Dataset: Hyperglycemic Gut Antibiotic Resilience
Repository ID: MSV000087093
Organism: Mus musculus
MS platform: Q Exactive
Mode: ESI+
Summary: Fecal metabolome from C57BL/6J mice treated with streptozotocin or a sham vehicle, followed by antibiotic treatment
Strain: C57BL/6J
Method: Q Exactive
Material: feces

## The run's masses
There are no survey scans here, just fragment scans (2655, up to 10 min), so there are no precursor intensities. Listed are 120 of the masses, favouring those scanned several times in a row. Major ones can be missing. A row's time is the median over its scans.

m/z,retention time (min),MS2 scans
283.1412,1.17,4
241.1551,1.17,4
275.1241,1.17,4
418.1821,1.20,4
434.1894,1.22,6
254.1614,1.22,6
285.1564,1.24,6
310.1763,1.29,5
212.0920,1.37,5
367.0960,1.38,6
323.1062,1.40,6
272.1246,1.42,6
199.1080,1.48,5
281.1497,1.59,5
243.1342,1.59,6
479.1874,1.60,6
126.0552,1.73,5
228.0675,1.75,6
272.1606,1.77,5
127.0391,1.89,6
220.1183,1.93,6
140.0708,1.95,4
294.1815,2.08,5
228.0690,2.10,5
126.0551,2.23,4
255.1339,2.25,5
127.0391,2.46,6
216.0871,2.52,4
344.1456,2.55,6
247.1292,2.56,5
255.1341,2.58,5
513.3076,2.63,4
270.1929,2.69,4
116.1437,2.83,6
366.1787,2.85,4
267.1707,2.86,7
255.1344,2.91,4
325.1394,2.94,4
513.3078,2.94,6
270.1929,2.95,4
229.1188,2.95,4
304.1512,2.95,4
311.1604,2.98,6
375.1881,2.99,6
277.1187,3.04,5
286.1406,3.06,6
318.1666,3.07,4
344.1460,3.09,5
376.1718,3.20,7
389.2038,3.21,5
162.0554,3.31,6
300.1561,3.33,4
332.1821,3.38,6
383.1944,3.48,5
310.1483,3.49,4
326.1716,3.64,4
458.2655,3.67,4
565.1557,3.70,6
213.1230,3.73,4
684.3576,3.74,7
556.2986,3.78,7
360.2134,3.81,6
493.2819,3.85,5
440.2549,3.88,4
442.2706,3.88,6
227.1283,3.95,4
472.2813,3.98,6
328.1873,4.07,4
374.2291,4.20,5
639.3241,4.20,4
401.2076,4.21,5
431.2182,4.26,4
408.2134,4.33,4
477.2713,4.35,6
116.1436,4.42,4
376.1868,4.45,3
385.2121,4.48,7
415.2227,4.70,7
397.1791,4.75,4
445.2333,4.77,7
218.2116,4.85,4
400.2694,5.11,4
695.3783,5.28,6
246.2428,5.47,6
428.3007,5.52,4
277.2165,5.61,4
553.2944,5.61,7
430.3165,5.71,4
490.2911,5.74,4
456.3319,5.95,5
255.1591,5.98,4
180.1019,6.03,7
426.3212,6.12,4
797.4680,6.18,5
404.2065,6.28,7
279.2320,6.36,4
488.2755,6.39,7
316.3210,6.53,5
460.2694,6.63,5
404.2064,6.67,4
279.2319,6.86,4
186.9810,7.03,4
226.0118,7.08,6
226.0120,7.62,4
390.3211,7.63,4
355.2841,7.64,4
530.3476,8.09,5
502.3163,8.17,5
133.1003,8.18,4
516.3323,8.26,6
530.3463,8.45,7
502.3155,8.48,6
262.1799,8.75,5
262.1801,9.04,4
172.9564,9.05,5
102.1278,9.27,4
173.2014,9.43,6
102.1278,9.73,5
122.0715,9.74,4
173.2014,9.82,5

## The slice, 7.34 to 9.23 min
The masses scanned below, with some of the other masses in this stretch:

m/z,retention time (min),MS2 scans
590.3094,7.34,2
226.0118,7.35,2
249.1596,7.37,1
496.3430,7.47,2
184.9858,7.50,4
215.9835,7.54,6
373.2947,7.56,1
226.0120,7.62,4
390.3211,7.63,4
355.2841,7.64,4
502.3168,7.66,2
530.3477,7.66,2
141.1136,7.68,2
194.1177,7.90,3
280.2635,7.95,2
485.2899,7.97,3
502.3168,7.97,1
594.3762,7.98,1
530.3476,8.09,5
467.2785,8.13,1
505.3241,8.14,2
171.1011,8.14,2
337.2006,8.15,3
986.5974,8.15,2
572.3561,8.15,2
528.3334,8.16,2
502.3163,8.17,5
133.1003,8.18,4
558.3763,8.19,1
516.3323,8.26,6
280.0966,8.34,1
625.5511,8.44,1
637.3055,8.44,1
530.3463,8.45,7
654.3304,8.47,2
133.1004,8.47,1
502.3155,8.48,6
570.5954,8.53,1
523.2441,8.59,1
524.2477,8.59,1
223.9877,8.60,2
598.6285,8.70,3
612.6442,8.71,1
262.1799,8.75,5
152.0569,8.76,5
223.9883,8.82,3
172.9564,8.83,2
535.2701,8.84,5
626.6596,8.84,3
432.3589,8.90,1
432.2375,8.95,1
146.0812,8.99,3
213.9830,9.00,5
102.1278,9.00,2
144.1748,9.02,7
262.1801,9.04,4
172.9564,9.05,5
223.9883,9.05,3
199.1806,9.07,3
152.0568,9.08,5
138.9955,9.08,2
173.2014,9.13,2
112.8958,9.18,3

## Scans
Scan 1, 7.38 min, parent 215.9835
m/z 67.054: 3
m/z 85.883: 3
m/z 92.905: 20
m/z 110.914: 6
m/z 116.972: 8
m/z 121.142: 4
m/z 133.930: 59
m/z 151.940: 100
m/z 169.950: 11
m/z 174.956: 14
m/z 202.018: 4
Likely inorganic or metal-containing ion.

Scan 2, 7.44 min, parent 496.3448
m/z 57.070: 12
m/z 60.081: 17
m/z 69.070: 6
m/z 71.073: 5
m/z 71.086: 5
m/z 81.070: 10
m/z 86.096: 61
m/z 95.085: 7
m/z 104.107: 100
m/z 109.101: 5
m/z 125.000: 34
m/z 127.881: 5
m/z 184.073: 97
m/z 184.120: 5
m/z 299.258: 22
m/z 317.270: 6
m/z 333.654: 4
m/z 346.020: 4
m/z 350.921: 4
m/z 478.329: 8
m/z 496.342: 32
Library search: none. Candidate ion formulas, none certain: C31H46NO4+, score 0.11. Low-mass fragments fit 109.101 C8H13+, 104.107 C5H14NO+, 95.085 C7H11+, 86.096 C5H12N+, 81.070 C6H9+, 69.070 C5H9+, 60.081 C3H10N+, 57.070 C4H9+. Possible markers: 104.107 (choline).

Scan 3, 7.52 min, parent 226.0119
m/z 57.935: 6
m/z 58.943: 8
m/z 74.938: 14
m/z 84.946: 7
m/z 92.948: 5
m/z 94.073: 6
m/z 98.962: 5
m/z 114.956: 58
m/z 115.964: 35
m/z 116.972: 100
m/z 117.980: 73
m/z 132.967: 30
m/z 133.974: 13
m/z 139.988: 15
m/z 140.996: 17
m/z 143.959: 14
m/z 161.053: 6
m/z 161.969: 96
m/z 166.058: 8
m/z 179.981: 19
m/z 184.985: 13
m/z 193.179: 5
Likely inorganic or metal-containing ion.

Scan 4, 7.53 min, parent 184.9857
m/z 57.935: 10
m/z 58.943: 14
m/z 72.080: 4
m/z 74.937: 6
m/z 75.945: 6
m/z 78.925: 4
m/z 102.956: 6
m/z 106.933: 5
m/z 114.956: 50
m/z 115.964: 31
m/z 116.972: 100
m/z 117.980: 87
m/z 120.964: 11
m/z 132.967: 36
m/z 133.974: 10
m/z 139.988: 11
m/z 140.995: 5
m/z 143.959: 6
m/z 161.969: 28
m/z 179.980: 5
Likely inorganic or metal-containing ion.

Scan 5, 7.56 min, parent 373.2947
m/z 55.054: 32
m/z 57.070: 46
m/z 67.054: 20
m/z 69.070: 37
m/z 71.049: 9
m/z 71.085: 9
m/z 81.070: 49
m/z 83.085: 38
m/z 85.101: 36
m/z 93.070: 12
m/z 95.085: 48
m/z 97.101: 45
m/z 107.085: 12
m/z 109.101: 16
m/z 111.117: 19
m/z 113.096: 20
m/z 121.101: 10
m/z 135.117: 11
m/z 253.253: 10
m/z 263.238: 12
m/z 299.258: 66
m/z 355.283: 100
Likely the lipid MG 18:1;O (C21H40O5, [M+H]+).
Fragment ions:
55.054: C4H7+
57.070: C4H9+
67.054: C5H7+
69.070: C5H9+
71.049: C4H7O+
71.085: C5H11+
81.070: C6H9+
83.085: C6H11+
85.101: C6H13+
93.070: C7H9+
95.085: C7H11+
97.101: C7H13+
107.085: C8H11+
109.101: C8H13+
111.117: C8H15+
113.096: C7H13O+
121.101: C9H13+
135.117: C10H15+
253.253: C17H33O+ (C4H8O4 lost)
263.238: C18H31O+
299.258: C18H35O3+ (C3H6O2 lost)
355.283: C21H39O4+ (H2O lost)

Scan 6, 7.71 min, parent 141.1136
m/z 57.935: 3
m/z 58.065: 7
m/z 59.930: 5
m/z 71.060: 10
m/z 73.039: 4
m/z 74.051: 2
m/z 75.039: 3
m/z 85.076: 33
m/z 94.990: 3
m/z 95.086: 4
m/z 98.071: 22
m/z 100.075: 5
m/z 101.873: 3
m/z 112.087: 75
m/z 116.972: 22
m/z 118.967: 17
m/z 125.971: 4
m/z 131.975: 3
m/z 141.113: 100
[M+H]+ of C6H12N4; best candidate, uncertain: Methenamine, C1N2CN3CN1CN(C2)C3. The call may need more than this one scan.
Candidates for C6H12N4 [M+H]+, with the chance of each:
Methenamine, C1N2CN3CN1CN(C2)C3, p=0.63
not listed, p=0.37
Fragment ions:
58.065: C3H8N+ (C3H5N3 lost)
71.060: C3H7N2+ (C3H6N2 lost)
85.076: C4H9N2+ (C2H4N2 lost)
98.071: C4H8N3+ (C2H5N lost)
112.087: C5H10N3+ (CH3N lost)
141.113: precursor

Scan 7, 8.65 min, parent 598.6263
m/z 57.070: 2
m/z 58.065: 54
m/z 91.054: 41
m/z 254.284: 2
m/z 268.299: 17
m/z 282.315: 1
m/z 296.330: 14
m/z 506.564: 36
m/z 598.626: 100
C42H80N+; most likely C42H80N as [M]+. No structure assigned. Class: Benzene and substituted derivatives.
Candidates for C42H80N [M]+, with the chance of each:
CCCCCCCCCCCCCCCCCC[N+](C)(CCCCCCCCCCCCCCCC)Cc1ccccc1 (in silico), p=0.19
benzyl-di(heptadecyl)-methylazanium, CCCCCCCCCCCCCCCCC[N+](C)(CCCCCCCCCCCCCCCCC)Cc1ccccc1, p=0.07
not listed, p=0.74
Fragment ions:
57.070: C4H9+
58.065: C3H8N+
91.054: C7H7+
268.299: C18H38N+
296.330: C20H42N+
506.564: C35H72N+ (C7H8 lost)
598.626: precursor

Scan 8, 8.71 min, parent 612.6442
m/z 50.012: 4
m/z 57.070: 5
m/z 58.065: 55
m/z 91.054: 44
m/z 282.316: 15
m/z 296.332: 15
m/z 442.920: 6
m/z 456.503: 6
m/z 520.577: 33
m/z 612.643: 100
C43H82N+; most likely C43H82N as [M]+. No structure assigned. Class: Benzene and substituted derivatives.
Candidates for C43H82N [M]+, with the chance of each:
CCCCCCCCCCCCCCCCCC[N+](C)(CCCCCCCCCCCCCCCCC)Cc1ccccc1 (in silico), p=0.20
not listed, p=0.80
Fragment ions:
57.070: C4H9+
58.065: C3H8N+
91.054: C7H7+
282.316: C19H40N+
296.332: C20H42N+
612.643: precursor

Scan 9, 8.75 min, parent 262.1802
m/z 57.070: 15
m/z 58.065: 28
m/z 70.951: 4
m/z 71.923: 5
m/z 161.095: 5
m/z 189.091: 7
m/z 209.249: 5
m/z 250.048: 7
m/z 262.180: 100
Composition C16H24NO2+; not identified further.
Fragment ions:
57.070: C4H9+
58.065: C3H8N+
161.095: C11H13O+ (C5H11NO lost)
189.091: C12H13O2+ (C4H11N lost)
262.180: precursor

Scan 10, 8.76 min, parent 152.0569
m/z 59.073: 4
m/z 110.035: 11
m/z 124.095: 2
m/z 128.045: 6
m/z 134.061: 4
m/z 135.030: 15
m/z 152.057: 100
Composition C5H6N5O+; not identified further. Class: Imidazopyrimidines.
Fragment ions:
110.035: C4H4N3O+ (CH2N2 lost)
135.030: C5H3N4O+ (NH3 lost)
152.057: precursor

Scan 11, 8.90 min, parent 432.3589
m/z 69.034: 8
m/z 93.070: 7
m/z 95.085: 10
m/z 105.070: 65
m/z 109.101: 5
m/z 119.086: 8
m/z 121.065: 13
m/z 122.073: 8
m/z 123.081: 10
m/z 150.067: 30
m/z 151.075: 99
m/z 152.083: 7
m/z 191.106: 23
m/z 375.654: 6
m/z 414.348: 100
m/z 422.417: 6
C26H46N3O2+ fits the precursor's mass; [M+H]+ of C26H45N3O2. Structure not assigned.
Fragment ions:
69.034: C4H5O+
93.070: C7H9+
95.085: C7H11+
105.070: C8H9+
109.101: C8H13+
119.086: C9H11+
121.065: C8H9O+
123.081: C8H11O+
150.067: C9H10O2+•
151.075: C9H11O2+
191.106: C12H15O2+
414.348: C26H44N3O+ (H2O lost)

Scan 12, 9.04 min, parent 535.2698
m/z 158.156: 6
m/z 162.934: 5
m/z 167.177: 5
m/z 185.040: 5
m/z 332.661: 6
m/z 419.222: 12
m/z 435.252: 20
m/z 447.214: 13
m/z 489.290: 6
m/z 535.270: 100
Tentative composition C32H39O7+.
Fragment ions:
419.222: C27H31O4+ (C5H8O3 lost)
435.252: C28H35O4+ (C4H4O3 lost)
447.214: C28H31O5+ (C4H8O2 lost)
535.270: precursor

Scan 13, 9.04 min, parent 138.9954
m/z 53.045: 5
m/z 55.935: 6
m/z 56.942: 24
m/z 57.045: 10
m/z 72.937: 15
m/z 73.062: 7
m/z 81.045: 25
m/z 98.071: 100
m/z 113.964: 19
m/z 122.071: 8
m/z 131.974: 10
Likely inorganic or metal-containing ion. A better scan would help confirm this.

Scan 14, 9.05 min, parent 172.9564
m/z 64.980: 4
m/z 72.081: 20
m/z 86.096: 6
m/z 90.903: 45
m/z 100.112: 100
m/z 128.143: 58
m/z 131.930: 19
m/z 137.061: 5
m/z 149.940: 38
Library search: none. Formula: undetermined.

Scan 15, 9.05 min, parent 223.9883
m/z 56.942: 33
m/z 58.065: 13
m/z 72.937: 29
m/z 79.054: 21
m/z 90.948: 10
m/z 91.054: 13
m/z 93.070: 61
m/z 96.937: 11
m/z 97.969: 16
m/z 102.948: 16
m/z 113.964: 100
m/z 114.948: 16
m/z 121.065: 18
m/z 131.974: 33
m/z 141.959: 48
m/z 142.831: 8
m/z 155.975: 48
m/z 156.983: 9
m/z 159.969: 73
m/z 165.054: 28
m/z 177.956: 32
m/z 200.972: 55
Likely inorganic or metal-containing ion.

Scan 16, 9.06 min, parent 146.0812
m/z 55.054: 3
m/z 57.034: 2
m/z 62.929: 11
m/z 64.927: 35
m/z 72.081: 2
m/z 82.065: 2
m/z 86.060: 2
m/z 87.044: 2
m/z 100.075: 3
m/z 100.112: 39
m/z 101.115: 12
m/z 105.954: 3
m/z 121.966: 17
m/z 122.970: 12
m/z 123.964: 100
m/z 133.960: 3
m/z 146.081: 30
Tentative composition C6H12NO3+. The call may need more than this one scan. Some main peaks are unassigned, so the spectrum may be mixed.

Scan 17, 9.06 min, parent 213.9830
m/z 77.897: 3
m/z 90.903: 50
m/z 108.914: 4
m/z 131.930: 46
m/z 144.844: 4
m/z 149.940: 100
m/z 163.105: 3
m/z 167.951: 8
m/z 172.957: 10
Likely inorganic or metal-containing ion.

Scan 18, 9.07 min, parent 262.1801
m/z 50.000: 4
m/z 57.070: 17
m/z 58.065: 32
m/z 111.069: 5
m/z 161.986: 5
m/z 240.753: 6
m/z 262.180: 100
Composition C16H24NO2+; not identified further.
Candidates for C16H25NO3 [M+H-H2O]+, with the chance of each:
Axomadol, COc1cccc(C2(O)CC(O)CCC2CN(C)C)c1, p=0.27
not listed, p=0.73
Fragment ions:
57.070: C4H9+
58.065: C3H8N+
262.180: precursor

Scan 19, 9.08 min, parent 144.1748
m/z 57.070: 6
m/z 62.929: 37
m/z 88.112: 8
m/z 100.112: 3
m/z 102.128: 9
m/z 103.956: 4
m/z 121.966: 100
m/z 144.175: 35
Tentative composition C9H22N+. Some main peaks are unassigned, so the spectrum may be mixed.

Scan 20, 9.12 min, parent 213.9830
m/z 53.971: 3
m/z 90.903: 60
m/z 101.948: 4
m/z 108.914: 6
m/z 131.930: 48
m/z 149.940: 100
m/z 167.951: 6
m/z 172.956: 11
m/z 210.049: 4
Likely inorganic or metal-containing ion.

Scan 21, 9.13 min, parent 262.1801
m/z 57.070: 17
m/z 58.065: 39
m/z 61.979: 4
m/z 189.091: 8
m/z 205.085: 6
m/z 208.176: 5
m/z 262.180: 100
Tentative composition C16H24NO2+.
Fragment ions:
57.070: C4H9+
58.065: C3H8N+
189.091: C12H13O2+ (C4H11N lost)
262.180: precursor

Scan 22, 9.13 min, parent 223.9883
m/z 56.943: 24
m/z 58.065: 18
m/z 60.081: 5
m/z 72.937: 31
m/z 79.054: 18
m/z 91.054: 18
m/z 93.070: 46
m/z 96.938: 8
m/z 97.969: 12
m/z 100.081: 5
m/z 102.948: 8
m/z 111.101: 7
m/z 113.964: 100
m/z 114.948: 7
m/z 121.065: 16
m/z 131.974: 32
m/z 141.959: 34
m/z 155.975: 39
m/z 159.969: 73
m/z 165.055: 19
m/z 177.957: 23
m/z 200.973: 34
Likely inorganic or metal-containing ion.

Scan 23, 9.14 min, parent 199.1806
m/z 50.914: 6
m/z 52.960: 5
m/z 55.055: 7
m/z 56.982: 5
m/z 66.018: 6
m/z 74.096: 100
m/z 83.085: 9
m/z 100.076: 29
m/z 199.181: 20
C11H23N2O+; most likely C11H22N2O as [M+H]+. No structure assigned. Class: Organic carbonic acids and derivatives.
Candidates for C11H22N2O [M+H]+, with the chance of each:
3-cyclohexyl-1,1-diethylurea, CCN(CC)C(=O)NC1CCCCC1, p=0.20
not listed, p=0.80
Fragment ions:
55.055: C4H7+ (C7H16N2O lost)
74.096: C4H12N+ (C7H11NO lost)
83.085: C6H11+ (C5H12N2O lost)
100.076: C5H10NO+ (C6H13N lost)
199.181: precursor

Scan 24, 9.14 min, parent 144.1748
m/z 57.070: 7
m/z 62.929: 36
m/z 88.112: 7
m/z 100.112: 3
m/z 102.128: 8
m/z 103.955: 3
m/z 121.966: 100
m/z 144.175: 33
Tentative composition C9H22N+. Some main peaks are unassigned, so the spectrum may be mixed.

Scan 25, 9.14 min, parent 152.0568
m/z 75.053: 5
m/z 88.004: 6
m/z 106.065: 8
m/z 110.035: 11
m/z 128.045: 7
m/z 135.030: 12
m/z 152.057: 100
Composition C5H6N5O+; not identified further.

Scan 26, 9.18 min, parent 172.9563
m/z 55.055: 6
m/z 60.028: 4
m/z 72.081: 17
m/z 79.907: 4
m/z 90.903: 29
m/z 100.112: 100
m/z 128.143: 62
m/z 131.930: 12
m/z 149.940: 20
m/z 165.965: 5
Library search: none. Formula: undetermined.

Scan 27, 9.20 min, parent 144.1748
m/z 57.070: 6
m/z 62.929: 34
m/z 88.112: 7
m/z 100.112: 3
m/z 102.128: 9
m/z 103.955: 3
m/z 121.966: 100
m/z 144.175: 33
Tentative composition C9H22N+. Some main peaks are unassigned, so the spectrum may be mixed.

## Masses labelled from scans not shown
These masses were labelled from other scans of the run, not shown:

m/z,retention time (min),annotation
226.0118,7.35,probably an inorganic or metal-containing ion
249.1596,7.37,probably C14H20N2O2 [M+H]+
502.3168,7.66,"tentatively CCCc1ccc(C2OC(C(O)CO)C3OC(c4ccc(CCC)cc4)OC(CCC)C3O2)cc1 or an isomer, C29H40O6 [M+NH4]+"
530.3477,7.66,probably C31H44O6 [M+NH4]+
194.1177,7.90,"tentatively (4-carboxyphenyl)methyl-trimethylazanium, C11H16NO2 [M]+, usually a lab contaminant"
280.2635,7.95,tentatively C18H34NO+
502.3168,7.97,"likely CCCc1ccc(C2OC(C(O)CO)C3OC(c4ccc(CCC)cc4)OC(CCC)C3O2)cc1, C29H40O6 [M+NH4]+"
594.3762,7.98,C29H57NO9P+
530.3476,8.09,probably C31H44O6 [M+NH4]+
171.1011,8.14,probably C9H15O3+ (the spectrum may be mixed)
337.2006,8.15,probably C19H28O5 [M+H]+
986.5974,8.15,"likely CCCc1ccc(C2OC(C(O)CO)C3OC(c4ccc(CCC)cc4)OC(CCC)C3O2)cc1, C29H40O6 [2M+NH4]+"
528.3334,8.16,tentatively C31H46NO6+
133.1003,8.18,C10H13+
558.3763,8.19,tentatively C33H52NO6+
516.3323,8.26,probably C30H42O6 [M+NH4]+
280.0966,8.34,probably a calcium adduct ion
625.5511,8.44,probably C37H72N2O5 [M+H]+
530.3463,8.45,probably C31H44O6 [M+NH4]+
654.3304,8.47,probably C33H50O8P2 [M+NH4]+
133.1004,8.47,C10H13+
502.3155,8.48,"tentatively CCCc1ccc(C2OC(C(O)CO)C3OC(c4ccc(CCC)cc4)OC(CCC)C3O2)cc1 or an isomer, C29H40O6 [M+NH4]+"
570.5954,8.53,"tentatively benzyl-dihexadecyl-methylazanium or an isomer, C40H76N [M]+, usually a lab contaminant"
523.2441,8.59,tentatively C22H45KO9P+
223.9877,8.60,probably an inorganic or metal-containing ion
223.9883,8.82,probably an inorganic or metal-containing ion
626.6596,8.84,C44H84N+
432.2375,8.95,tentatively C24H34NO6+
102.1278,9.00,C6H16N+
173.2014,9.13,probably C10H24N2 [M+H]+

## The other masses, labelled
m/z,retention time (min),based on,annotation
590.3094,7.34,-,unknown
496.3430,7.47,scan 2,unknown
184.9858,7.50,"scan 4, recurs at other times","probably an inorganic or metal-containing ion (perhaps background, or a peak's tail)"
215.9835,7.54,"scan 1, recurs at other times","probably an inorganic or metal-containing ion (perhaps background, or a peak's tail)"
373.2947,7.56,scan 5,"likely MG 18:1;O, C21H40O5 [M+H]+"
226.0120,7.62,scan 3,probably an inorganic or metal-containing ion
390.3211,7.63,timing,probably [M+NH4]+ of the molecule that gives 373.2947 (likely MG 18:1;O)
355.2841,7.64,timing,probably [M+H-H2O]+ of the molecule that gives 373.2947 (likely MG 18:1;O)
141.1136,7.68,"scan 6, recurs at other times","tentatively Methenamine, C6H12N4 [M+H]+, usually a lab contaminant (perhaps background, or a peak's tail)"
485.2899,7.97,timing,probably [M+H]+ of the molecule that gives 502.3168 (C29H40O6)
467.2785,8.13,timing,probably [M+H-H2O]+ of the molecule that gives 986.5974 (C29H40O6)
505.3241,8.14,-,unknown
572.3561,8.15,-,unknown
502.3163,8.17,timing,probably [M+NH4]+ of the molecule that gives 986.5974 (C29H40O6)
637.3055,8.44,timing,probably [M+H]+ of the molecule that gives 654.3304 (C33H50O8P2)
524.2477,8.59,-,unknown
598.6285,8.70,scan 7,probably C42H80N [M]+
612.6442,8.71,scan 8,probably C43H82N [M]+
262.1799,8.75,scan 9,C16H24NO2+
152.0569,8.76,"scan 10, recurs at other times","C5H6N5O+ (perhaps background, or a peak's tail)"
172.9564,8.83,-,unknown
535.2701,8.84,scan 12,tentatively C32H39O7+
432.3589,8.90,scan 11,probably C26H45N3O2 [M+H]+
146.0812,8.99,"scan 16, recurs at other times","tentatively C6H12NO3+ (the spectrum may be mixed) (perhaps background, or a peak's tail)"
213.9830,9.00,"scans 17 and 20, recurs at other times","probably an inorganic or metal-containing ion (perhaps background, or a peak's tail)"
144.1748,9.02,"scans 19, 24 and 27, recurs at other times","tentatively C9H22N+ (the spectrum may be mixed) (perhaps background, or a peak's tail)"
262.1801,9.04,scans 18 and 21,C16H24NO2+
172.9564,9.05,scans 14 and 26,unknown
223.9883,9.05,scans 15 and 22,probably an inorganic or metal-containing ion
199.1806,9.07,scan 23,probably C11H22N2O [M+H]+
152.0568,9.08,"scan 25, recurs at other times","probably C5H6N5O+ (perhaps background, or a peak's tail)"
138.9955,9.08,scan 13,probably an inorganic or metal-containing ion
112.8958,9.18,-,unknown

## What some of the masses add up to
- At 7.56 min, 3 masses probably come from one molecule, likely MG 18:1;O (C21H40O5): 373.2947 [M+H]+, 390.3211 [M+NH4]+ and 355.2841 [M+H-H2O]+.
- At 7.97 min, 2 masses probably come from one molecule, likely CCCc1ccc(C2OC(C(O)CO)C3OC(c4ccc(CCC)cc4)OC(CCC)C3O2)cc1 (C29H40O6): 502.3168 [M+NH4]+ and 485.2899 [M+H]+.
- At 8.15 min, 3 masses probably come from one molecule, likely CCCc1ccc(C2OC(C(O)CO)C3OC(c4ccc(CCC)cc4)OC(CCC)C3O2)cc1 (C29H40O6): 986.5974 [2M+NH4]+, 502.3163 [M+NH4]+ and 467.2785 [M+H-H2O]+.
- At 8.47 min, 2 masses probably come from one molecule, C33H50O8P2: 654.3304 [M+NH4]+ and 637.3055 [M+H]+.